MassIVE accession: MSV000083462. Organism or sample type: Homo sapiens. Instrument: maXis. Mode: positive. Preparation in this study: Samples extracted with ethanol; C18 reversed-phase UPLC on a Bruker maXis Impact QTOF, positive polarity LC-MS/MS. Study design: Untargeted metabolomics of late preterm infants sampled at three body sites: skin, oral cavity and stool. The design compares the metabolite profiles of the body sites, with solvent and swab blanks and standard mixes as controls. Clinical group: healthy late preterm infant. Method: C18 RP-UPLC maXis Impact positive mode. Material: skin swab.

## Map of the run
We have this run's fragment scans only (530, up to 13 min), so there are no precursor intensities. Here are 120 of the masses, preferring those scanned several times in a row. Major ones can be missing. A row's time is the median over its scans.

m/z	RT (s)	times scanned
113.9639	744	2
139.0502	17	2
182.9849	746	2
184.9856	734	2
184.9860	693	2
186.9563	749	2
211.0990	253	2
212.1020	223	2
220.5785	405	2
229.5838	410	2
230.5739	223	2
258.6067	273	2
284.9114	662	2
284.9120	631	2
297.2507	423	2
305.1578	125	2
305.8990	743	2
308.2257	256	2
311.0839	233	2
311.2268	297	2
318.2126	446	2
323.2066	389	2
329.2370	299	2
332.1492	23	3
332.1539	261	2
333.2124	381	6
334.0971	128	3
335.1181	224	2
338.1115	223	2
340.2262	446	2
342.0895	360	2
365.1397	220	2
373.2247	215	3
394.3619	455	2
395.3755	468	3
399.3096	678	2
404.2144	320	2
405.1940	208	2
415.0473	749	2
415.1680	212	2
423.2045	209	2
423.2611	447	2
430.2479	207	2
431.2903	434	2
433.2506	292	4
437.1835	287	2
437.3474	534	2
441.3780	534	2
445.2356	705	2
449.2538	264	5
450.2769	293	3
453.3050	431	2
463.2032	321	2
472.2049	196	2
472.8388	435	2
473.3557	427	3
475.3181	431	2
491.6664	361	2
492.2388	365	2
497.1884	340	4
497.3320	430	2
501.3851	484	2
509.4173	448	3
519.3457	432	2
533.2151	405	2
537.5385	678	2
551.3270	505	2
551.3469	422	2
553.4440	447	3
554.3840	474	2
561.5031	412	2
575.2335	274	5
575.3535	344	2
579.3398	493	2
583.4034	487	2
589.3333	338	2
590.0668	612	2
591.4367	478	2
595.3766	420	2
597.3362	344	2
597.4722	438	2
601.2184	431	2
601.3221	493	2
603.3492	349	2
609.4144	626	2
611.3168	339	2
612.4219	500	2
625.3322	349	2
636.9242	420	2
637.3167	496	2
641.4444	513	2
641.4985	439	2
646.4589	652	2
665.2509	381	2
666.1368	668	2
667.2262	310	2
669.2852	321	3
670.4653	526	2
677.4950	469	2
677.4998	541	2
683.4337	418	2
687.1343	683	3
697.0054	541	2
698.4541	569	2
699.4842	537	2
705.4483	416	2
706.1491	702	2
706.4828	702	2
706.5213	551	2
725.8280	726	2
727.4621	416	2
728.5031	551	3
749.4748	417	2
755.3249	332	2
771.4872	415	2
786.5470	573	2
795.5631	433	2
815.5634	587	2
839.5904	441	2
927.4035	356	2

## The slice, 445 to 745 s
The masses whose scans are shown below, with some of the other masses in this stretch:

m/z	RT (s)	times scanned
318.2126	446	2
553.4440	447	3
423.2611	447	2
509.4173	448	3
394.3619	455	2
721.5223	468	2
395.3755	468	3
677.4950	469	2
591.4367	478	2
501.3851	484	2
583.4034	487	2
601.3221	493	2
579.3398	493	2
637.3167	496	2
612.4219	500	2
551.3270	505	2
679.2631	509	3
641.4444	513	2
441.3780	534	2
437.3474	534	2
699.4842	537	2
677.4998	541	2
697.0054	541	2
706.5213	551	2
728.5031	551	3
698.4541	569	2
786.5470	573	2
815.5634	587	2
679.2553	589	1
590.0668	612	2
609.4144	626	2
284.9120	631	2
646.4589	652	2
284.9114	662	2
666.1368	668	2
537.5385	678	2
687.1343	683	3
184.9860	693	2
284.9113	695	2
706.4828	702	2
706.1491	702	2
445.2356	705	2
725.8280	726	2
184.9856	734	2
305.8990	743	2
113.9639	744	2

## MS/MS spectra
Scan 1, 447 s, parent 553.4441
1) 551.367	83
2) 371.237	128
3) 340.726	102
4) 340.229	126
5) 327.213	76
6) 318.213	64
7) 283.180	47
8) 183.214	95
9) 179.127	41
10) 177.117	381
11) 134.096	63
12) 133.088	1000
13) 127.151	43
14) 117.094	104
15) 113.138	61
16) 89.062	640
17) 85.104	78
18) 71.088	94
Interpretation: Tentative composition C28H61N2O8+. Another ion of the same compound would help confirm this. Confidence 0.88.
Peak assignments: 134.096 C9H12N+; 179.127 C8H19O4+; 327.213 C13H31N2O7+; 371.237 C15H35N2O8+ (C13H26 lost)

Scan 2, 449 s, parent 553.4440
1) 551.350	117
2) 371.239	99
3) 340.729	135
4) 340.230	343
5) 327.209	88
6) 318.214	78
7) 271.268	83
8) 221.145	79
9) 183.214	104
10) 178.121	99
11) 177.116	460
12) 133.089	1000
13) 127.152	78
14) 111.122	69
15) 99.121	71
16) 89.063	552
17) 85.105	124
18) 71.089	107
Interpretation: Tentative composition C28H61N2O8+. Another ion of the same compound would help confirm this. Confidence 0.83.
Peak assignments: 327.209 C13H31N2O7+; 340.230 C15H34NO7+; 371.239 C15H35N2O8+ (C13H26 lost)

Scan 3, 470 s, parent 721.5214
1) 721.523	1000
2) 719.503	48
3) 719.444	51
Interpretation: Tentative composition C40H74NaO9+. Another ion of the same compound would help confirm this.

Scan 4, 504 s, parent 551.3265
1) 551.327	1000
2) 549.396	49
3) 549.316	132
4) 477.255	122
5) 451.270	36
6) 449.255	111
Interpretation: Tentative composition C33H44FN2O4+. This scan alone may not settle the call. Confidence 0.73.
Structure candidates for C33H43FN2O4 [M+H]+, most likely first: Cc1nc2c(cc(C3CCC(C)(C)CC3)n2C)c(-c2cc(F)c3c(c2C)CCCO3)c1C(OC(C)(C)C)C(=O)O 0.27; not listed 0.73
Peak assignments: 449.255 C31H33N2O+; 477.255 C29H34FN2O3+ (C4H10O lost); 551.327 C33H44FN2O4+ precursor

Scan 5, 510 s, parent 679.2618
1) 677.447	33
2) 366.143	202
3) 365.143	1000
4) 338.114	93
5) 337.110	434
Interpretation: Ranked ion formulas (unconfirmed): C33H43O15+, score 0.33.

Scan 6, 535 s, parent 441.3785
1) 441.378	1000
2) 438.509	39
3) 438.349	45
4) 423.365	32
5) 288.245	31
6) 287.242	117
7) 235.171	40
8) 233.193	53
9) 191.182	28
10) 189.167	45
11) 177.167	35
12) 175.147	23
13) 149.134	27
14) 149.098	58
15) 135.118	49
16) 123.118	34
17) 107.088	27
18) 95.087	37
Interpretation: Tentative composition C30H49O2+. This scan alone may not settle the call. Confidence 0.73.
Structure candidates for C30H48O2 [M+H]+, most likely first: 11-oxo-alpha-amyrin, CC1CCC2(C)CCC3(C)C(=CC(=O)C4C5(C)CCC(O)C(C)(C)C5CCC43C)C2C1C 0.09; 11-oxo-beta-amyrin, CC1(C)CCC2(C)CCC3(C)C(=CC(=O)C4C5(C)CCC(O)C(C)(C)C5CCC43C)C2C1 0.07; not listed 0.84
Peak assignments: 95.087 C7H11+; 123.118 C9H15+; 135.118 C10H15+; 149.098 C10H13O+; 149.134 C11H17+; 175.147 C13H19+; 191.182 C14H23+; 233.193 C16H25O+; 235.171 C15H23O2+; 423.365 C30H47O+ (H2O lost); 441.378 C30H49O2+ precursor

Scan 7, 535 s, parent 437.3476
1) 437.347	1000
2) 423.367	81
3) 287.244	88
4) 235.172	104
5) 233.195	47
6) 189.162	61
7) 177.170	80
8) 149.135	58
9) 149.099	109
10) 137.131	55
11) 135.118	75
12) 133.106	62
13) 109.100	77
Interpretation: Ion formula C30H45O2+; adduct and structure open. This scan alone may not settle the call.

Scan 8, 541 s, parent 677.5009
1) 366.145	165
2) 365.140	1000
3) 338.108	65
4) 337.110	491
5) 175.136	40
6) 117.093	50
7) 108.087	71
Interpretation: Tentative composition C37H70N2NaO7+. This scan alone may not settle the call.

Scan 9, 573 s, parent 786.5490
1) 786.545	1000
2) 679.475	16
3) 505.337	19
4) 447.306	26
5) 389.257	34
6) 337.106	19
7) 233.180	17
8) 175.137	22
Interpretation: Tentatively the lipid PC O-36:6 (C44H78NO7P, [M+Na]+). Another ion of the same compound would help confirm this. Confidence 0.65.

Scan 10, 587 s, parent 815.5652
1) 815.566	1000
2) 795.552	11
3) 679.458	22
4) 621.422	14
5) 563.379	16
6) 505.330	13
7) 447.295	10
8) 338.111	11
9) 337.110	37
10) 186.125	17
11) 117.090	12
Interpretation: Tentative composition C46H81NaO8P+. Another ion of the same compound would help confirm this.

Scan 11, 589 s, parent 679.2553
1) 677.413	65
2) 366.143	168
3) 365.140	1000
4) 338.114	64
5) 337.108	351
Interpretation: Ranked ion formulas (unconfirmed): C40H39O10+, score 0.08.

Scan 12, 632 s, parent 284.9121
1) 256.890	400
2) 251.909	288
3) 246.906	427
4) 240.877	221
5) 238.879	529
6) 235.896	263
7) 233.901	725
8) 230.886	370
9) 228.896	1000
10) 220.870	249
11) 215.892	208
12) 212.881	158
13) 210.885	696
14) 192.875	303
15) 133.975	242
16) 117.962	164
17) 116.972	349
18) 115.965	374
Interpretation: Likely inorganic or metal-containing ion. Confidence 0.80.

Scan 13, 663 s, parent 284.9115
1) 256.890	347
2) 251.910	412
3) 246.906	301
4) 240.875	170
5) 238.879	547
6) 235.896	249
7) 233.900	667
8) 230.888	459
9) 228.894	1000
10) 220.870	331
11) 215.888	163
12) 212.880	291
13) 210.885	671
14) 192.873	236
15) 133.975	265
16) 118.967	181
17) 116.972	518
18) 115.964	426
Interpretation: Likely inorganic or metal-containing ion. Confidence 0.80.

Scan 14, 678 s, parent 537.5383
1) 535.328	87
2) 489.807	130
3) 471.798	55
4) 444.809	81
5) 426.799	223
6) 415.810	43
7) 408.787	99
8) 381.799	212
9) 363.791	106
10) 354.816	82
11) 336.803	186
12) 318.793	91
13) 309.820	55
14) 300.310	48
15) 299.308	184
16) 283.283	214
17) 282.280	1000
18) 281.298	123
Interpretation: [M+H]+ of C34H68N2O2; a weak lead is N-[2-(hexadecanoylamino)ethyl]hexadecanamide, CCCCCCCCCCCCCCCC(=O)NCCNC(=O)CCCCCCCCCCCCCCC or something close to it. Confidence 0.65. Class: Fatty Acyls.
Peak assignments: 281.298 C18H37N2+; 282.280 C18H36NO+; 299.308 C18H39N2O+

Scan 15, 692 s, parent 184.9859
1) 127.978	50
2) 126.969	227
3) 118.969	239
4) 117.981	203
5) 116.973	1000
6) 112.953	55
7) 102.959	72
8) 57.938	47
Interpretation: Likely inorganic or metal-containing ion. Confidence 0.80.

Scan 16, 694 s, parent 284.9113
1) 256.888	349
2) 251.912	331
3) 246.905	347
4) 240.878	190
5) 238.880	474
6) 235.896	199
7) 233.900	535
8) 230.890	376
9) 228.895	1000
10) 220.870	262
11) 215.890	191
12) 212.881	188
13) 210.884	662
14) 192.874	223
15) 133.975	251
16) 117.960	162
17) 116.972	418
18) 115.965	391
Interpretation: Likely inorganic or metal-containing ion. Confidence 0.80.

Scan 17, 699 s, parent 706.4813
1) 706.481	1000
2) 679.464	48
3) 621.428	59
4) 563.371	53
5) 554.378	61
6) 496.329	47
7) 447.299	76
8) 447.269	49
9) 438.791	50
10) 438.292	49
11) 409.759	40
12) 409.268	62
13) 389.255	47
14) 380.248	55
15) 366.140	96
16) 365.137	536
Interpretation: Ranked ion formulas (unconfirmed): C40H69NO7P+, score 0.22.

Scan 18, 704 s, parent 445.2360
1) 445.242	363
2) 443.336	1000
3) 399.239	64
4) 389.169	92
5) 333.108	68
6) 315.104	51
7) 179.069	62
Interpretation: Tentative composition C20H39NaO7P+. Much of the strong signal is not assigned to this ion.

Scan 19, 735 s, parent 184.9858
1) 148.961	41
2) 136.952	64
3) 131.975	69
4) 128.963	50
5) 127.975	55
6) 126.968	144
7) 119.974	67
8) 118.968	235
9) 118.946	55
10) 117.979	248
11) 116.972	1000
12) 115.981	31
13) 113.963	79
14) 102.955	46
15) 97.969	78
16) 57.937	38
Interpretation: Likely inorganic or metal-containing ion. Confidence 0.80.

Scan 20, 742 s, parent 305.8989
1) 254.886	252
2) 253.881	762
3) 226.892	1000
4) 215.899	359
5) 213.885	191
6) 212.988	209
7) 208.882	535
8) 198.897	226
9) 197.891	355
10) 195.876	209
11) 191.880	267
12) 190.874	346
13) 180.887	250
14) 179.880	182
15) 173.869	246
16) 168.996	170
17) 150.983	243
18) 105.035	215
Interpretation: Likely inorganic or metal-containing ion. Confidence 0.80.

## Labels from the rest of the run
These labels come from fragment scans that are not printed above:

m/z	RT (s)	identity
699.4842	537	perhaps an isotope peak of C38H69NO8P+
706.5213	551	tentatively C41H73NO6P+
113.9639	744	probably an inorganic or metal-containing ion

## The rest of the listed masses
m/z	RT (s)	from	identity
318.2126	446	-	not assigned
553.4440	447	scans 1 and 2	tentatively C28H61N2O8+
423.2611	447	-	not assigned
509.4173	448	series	probably a PEG-type polymer or detergent, in a series with steps of C2H4O
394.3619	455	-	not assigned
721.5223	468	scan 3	tentatively C40H74NaO9+
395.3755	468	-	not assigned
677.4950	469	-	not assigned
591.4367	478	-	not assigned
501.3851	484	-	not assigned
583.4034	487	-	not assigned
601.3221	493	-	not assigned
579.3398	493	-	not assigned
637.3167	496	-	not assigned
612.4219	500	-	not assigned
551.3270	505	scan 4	tentatively C33H44FN2O4+
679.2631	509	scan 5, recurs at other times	not assigned (perhaps background, or a peak's tail)
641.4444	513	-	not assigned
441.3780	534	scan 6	tentatively C30H49O2+
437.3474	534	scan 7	probably C30H45O2+
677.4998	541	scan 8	tentatively C37H70N2NaO7+
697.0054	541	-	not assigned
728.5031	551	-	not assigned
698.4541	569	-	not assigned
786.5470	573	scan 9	tentatively PC O-36:6, C44H78NO7P [M+Na]+
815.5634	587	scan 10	tentatively C46H81NaO8P+
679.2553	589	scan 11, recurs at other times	not assigned (perhaps background, or a peak's tail)
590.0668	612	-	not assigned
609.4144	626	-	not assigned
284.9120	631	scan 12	probably an inorganic or metal-containing ion
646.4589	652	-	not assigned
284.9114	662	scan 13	probably an inorganic or metal-containing ion
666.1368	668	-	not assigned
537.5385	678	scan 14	tentatively N-[2-(hexadecanoylamino)ethyl]hexadecanamide or an isomer, C34H68N2O2 [M+H]+, usually a lab contaminant
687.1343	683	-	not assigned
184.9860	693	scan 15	probably an inorganic or metal-containing ion
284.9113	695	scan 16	probably an inorganic or metal-containing ion
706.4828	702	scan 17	not assigned
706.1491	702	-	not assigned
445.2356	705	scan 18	tentatively C20H39NaO7P+ (the spectrum may be mixed)
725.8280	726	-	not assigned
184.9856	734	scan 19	probably an inorganic or metal-containing ion
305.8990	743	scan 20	probably an inorganic or metal-containing ion